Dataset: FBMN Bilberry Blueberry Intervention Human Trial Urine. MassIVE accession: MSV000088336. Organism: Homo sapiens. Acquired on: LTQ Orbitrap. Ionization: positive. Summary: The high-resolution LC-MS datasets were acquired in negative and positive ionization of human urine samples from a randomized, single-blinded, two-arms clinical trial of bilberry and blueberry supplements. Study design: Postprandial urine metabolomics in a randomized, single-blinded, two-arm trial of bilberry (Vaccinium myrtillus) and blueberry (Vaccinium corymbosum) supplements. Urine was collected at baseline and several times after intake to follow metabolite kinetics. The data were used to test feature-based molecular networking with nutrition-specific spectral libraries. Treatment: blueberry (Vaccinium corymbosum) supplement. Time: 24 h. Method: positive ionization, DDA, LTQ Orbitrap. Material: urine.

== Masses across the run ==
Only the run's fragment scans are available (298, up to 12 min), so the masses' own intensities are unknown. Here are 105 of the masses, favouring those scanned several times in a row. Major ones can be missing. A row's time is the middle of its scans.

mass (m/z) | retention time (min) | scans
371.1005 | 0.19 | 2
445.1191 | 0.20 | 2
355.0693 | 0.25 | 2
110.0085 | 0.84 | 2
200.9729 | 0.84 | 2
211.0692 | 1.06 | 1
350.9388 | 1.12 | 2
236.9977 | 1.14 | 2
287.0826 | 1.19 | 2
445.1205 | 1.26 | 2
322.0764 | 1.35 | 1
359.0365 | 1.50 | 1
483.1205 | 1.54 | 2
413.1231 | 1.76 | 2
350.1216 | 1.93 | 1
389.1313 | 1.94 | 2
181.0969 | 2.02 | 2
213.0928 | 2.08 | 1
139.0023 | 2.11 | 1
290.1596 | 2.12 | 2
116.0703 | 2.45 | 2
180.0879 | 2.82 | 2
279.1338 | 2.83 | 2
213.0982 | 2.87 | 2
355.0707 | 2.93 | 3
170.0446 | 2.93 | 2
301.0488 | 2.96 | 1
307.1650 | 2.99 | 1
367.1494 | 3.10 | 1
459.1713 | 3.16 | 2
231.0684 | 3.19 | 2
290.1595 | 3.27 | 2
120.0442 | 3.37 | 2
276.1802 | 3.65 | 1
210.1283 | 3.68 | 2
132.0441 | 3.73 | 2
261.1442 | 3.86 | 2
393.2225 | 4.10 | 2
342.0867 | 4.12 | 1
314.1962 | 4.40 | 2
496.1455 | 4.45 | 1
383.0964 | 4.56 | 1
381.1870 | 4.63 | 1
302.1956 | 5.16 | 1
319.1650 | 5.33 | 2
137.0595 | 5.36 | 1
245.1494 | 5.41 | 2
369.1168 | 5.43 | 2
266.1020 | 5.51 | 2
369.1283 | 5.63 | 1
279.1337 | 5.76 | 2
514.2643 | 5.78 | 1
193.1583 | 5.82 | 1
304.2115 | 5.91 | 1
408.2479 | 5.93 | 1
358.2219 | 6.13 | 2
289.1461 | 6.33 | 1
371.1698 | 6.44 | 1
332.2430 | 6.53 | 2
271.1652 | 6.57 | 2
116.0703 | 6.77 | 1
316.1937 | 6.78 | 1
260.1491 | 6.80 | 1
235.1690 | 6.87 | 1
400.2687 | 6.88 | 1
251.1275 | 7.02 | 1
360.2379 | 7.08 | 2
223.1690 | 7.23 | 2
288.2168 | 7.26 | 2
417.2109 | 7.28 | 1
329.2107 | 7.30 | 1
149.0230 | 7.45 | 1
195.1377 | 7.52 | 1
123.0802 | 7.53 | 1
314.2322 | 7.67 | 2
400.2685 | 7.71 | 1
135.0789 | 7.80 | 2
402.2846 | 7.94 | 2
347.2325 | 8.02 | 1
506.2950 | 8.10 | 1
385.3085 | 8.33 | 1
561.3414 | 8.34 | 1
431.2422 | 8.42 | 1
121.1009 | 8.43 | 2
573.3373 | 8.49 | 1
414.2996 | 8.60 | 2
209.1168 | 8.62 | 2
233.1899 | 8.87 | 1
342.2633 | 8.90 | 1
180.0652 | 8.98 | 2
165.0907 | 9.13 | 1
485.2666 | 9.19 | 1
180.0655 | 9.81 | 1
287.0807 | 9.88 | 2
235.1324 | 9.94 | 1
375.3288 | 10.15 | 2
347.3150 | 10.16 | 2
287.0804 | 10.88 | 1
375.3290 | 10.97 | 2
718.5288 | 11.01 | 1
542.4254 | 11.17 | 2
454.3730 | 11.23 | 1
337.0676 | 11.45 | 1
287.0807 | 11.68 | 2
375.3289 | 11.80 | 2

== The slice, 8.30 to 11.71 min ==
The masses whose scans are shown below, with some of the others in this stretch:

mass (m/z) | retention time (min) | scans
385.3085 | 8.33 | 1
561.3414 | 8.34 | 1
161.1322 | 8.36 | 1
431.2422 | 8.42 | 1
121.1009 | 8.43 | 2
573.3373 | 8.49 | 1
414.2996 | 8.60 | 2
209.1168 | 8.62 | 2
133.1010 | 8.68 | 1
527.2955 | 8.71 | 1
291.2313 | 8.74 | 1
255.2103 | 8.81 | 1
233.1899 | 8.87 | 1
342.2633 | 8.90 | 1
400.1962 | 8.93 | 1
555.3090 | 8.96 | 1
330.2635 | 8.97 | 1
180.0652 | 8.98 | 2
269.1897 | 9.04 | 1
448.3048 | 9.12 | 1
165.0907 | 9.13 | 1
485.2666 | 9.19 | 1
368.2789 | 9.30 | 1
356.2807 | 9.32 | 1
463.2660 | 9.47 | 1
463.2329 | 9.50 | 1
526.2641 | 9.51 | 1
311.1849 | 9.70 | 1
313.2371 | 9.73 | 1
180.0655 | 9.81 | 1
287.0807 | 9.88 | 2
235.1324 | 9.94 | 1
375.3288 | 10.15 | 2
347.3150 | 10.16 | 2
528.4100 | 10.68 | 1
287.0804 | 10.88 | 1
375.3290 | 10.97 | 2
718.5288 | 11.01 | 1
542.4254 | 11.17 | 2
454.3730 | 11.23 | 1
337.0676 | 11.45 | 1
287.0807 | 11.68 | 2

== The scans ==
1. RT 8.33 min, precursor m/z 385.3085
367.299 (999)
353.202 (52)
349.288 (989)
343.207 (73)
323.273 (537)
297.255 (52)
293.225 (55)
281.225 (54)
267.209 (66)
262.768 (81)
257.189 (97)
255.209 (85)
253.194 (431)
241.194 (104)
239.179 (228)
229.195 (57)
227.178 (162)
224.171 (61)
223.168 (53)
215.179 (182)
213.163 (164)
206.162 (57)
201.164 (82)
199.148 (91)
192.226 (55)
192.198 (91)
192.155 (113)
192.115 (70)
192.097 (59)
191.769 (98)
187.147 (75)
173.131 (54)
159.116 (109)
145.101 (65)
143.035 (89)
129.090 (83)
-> Best ion formula, uncertain: C26H41O2+. Estimated probability 0.84.

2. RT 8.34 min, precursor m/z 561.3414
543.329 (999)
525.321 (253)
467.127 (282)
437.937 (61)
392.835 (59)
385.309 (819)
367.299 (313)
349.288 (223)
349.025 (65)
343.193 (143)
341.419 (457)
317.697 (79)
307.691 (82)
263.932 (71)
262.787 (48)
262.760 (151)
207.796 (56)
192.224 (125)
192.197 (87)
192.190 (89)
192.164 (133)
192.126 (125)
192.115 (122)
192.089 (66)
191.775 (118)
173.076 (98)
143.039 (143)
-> Mass differences fit H2O to 543.329, 2 H2O to 525.321, C6H8O6 to 385.309. Best ion formula, uncertain: C32H49O8+. Estimated probability 0.81.

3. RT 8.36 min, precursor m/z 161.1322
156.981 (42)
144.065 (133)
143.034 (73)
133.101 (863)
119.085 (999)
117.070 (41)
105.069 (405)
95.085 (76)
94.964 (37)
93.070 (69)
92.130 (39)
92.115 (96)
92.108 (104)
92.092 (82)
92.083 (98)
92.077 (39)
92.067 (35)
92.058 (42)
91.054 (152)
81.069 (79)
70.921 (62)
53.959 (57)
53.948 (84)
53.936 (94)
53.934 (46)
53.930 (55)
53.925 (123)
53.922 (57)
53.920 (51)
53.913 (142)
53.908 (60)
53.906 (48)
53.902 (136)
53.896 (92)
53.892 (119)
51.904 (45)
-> Composition C12H17+; not identified further. Estimated probability 0.99.

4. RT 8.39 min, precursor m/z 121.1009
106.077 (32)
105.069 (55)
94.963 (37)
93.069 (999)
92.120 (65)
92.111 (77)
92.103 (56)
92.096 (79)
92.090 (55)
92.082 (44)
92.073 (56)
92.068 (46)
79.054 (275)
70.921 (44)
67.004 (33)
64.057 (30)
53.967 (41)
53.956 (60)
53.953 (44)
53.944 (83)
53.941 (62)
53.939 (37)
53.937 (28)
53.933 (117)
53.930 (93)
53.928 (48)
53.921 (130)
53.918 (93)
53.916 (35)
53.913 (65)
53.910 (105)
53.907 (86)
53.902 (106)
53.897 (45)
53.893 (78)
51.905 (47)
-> Mass differences fit C2H4 to 93.069, C3H6 to 79.054. Best ion formula, uncertain: C9H13+. A better scan would help confirm this. Estimated probability 0.80.

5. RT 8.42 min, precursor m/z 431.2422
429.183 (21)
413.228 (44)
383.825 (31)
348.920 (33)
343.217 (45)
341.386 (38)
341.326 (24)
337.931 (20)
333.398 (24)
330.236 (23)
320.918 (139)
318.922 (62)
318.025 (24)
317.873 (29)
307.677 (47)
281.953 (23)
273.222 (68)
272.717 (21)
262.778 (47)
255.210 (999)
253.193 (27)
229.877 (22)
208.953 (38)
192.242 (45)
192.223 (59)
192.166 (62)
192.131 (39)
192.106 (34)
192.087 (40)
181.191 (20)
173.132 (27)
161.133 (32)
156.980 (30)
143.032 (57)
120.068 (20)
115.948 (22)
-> Composition C25H35O6+; not identified further. Estimated probability 0.95.

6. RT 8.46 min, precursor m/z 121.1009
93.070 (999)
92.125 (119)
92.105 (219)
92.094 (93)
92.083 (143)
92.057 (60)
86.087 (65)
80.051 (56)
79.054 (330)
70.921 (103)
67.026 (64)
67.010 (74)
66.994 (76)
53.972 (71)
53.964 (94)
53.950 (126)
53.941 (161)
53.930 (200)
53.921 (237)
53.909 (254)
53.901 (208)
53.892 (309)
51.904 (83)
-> Mass differences fit C2H4 to 93.070, C3H6 to 79.054. Best ion formula, uncertain: C9H13+. Much of the strong signal is not assigned to this ion.

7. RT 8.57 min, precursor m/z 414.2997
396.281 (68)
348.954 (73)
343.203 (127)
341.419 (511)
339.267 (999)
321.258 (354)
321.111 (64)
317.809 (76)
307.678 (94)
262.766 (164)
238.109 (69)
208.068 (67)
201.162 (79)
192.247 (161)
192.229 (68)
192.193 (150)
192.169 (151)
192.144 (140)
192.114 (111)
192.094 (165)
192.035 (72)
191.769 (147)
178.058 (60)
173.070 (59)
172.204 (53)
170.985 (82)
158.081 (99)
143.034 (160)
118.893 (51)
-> Mass differences fit C2H5NO2 to 339.267. Composition C26H40NO3+; not identified further. Much of the strong signal is not assigned to this ion.

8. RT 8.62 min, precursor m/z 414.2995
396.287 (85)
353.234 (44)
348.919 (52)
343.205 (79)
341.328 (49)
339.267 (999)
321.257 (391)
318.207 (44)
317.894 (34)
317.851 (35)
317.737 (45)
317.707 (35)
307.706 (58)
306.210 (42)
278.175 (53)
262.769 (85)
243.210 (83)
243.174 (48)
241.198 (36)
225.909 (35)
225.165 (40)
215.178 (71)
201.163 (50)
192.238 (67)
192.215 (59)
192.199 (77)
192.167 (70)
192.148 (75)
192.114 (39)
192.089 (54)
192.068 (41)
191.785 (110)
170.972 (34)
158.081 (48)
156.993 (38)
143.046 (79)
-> Composition C26H40NO3+; not identified further. Estimated probability 1.00. Likely class: Steroids and steroid derivatives.

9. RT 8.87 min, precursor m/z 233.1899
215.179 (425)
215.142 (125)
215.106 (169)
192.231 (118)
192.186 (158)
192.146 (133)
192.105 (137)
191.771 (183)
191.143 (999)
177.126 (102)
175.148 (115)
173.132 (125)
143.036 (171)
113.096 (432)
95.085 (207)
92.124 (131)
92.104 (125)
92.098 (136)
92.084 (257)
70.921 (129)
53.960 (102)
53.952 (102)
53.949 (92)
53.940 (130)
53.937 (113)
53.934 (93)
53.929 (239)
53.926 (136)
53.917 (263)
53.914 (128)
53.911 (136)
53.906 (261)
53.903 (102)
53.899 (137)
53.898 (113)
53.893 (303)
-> Mass differences fit H2O to 215.179, C3H6 to 191.143. Composition C16H25O+; not identified further. Much of the strong signal is not assigned to this ion.

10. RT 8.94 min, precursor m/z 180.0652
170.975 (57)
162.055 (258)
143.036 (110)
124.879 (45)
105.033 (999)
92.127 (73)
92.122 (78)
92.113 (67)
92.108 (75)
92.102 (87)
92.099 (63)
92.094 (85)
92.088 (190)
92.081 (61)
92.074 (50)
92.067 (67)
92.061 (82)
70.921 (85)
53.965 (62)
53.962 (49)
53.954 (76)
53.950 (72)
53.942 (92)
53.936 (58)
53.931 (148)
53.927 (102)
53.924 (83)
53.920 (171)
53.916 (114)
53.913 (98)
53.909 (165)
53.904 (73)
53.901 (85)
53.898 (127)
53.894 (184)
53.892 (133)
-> Mass differences fit H2O to 162.055, C2H5NO2 to 105.033. Tentatively Hippuric acid, O=C(O)CNC(=O)c1ccccc1 or a related isomer (C9H9NO3, [M+H]+). Estimated probability 0.67.
Structure candidates for C9H9NO3 [M+H]+, most likely first: Hippuric acid, O=C(O)CNC(=O)c1ccccc1: 30% | none of these: 70%

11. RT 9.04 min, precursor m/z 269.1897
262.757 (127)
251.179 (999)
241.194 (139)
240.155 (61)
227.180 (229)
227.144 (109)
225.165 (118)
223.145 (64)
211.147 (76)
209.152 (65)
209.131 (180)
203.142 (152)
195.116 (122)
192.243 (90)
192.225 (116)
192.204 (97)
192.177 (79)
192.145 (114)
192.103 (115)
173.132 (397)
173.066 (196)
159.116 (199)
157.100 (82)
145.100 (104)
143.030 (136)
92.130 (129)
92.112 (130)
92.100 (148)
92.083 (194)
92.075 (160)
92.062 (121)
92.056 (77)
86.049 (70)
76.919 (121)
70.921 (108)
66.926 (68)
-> Mass differences fit H2O to 251.179, CO to 241.194, C2H2O to 227.180, C3H6 to 227.144. Best ion formula, uncertain: C19H25O+. Estimated probability 0.89.
Structure candidates, most likely first: 6-Dehydrotestosterone, CC12CCC(=O)C=C1C=CC1C2CCC2(C)C(O)CCC12 as [M+H-H2O]+: 29% | CC1CC=C2C3=C(CCC21)C1(C)CCC(=O)C=C1CC3 as [M+H]+: 7% | none of these: 64%

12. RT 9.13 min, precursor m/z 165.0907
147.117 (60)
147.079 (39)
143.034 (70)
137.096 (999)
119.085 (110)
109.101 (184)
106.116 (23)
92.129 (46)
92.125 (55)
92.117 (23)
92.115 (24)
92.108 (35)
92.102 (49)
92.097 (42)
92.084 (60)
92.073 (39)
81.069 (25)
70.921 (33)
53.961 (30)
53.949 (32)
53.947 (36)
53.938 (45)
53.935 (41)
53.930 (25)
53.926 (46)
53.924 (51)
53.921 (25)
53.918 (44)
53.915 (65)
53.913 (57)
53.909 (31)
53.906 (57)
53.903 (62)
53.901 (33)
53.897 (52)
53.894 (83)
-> Mass differences fit CO to 137.096, CH2O2 to 119.085. Likely formula C10H12O2 ([M+H]+, ion C10H13O2+). Estimated probability 0.79.

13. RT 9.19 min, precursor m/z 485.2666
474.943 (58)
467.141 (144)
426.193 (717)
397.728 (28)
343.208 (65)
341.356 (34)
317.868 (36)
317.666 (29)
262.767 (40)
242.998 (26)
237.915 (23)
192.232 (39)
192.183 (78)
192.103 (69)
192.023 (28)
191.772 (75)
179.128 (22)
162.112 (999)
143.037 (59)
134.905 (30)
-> Mass differences fit C3H9N to 426.193. No confident formula. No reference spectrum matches.

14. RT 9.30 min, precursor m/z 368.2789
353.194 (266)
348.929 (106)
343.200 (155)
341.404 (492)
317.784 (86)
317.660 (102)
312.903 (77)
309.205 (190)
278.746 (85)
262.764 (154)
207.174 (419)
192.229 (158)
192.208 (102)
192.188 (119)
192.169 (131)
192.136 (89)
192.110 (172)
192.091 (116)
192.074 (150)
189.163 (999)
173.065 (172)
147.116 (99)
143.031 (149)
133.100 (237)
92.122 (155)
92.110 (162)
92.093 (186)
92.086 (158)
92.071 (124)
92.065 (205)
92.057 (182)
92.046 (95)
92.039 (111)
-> Mass differences fit C3H9N to 309.205. Composition C21H38NO4+; not identified further. Much of the strong signal is not assigned to this ion.

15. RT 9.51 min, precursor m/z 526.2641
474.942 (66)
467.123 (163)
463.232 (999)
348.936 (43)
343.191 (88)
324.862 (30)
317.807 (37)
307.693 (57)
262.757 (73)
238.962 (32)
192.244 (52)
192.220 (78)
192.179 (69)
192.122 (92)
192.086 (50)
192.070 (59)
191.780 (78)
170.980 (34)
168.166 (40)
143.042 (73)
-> Best ion formula, uncertain: C26H40NO10+. Estimated probability 0.56.

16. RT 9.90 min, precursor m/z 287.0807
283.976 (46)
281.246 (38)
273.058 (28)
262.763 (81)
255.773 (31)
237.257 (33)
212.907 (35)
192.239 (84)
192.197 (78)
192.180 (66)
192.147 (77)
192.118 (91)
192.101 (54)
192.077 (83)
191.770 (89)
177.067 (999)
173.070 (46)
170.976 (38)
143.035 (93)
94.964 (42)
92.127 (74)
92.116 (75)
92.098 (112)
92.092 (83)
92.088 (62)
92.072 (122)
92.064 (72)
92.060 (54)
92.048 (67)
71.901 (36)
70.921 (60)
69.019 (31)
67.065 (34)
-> Best ion formula, uncertain: C9H21O6P2+. Estimated probability 0.59.
Structure candidates for C9H20O6P2 [M+H]+, most likely first: CCC1(COP(C)(=O)OC)COP(C)(=O)OC1: 38% | none of these: 62%

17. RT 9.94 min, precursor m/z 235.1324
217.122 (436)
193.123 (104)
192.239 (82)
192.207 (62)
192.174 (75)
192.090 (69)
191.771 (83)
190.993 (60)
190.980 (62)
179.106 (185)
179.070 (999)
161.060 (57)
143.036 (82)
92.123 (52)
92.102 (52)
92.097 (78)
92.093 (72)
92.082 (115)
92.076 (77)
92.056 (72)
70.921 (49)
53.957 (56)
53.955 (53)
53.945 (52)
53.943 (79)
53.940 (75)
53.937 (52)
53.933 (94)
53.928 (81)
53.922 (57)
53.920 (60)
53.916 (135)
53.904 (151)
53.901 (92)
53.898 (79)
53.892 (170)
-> Mass differences fit H2O to 217.122, C2H2O to 193.123, C4H8 to 179.070. Likely formula C14H18O3 ([M+H]+, ion C14H19O3+). Estimated probability 0.88.

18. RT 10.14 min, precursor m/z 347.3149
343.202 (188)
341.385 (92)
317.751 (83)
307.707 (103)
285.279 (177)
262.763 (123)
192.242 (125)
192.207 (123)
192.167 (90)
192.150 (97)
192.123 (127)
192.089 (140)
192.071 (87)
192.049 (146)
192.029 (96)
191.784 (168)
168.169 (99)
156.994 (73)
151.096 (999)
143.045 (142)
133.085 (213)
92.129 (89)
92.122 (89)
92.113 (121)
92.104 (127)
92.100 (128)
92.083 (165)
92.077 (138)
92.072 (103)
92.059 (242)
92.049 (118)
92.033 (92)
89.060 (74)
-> Likely formula C20H42O4 ([M+H]+, ion C20H43O4+). Much of the strong signal is not assigned to this ion.

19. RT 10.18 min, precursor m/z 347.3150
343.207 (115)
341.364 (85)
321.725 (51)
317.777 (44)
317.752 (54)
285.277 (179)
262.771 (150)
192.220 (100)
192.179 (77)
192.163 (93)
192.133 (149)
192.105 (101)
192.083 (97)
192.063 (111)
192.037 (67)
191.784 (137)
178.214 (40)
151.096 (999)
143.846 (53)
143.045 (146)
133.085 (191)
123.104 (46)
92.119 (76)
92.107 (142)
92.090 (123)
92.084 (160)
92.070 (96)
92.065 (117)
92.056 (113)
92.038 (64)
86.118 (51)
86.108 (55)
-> Likely formula C20H42O4 ([M+H]+, ion C20H43O4+). Much of the strong signal is not assigned to this ion.

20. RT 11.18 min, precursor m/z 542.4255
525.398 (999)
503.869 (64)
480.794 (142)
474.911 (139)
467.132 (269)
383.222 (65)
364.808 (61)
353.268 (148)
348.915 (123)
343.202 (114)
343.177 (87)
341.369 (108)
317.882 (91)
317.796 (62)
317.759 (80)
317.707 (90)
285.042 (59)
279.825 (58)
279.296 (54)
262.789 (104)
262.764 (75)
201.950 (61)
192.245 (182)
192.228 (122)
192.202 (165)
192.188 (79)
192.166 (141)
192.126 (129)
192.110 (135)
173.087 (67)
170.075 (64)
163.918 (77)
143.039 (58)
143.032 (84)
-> Mass differences fit NH3 to 525.398. No confident formula. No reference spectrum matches.

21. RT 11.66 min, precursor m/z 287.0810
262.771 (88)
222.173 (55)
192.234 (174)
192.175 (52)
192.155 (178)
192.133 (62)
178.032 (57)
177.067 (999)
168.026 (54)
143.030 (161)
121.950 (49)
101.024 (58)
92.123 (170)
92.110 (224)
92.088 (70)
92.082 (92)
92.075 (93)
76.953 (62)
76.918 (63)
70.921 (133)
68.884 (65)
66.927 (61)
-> Best ion formula, uncertain: C9H21O6P2+. A better scan would help confirm this. Much of the strong signal is not assigned to this ion.

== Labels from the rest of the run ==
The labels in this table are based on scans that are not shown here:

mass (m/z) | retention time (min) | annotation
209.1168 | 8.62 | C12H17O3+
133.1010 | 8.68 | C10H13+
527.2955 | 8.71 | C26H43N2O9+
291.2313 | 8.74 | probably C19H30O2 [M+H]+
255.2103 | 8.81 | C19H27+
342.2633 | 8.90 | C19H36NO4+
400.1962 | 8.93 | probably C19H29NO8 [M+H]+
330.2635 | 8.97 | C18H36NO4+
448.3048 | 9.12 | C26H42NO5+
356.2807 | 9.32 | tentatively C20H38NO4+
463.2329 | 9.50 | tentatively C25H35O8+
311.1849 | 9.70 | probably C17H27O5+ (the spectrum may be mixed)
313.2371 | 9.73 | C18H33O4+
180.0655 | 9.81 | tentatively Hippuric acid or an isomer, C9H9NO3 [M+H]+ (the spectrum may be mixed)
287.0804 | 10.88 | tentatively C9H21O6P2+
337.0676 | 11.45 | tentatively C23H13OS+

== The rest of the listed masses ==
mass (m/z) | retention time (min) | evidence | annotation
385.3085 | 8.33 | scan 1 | tentatively C26H41O2+
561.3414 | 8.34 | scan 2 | tentatively C32H49O8+
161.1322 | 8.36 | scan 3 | C12H17+
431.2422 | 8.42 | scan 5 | C25H35O6+
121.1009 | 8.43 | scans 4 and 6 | tentatively C9H13+
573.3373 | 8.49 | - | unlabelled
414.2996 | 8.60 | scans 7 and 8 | probably C26H40NO3+ (the spectrum may be mixed)
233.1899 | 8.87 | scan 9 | probably C16H25O+ (the spectrum may be mixed)
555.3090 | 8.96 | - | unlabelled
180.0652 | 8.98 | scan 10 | tentatively Hippuric acid or an isomer, C9H9NO3 [M+H]+
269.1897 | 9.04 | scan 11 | tentatively C19H25O+
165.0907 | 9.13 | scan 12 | probably C10H12O2 [M+H]+
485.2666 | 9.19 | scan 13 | unlabelled
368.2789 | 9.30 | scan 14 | probably C21H38NO4+ (the spectrum may be mixed)
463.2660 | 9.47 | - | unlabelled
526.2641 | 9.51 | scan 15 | tentatively C26H40NO10+
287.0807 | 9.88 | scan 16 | tentatively C9H21O6P2+
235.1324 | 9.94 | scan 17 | probably C14H18O3 [M+H]+
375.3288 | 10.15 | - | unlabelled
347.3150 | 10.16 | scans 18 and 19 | probably C20H42O4 [M+H]+ (the spectrum may be mixed)
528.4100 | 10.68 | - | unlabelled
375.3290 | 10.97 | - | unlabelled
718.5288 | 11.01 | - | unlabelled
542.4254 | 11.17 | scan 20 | unlabelled
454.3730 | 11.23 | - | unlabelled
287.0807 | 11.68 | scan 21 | tentatively C9H21O6P2+ (the spectrum may be mixed)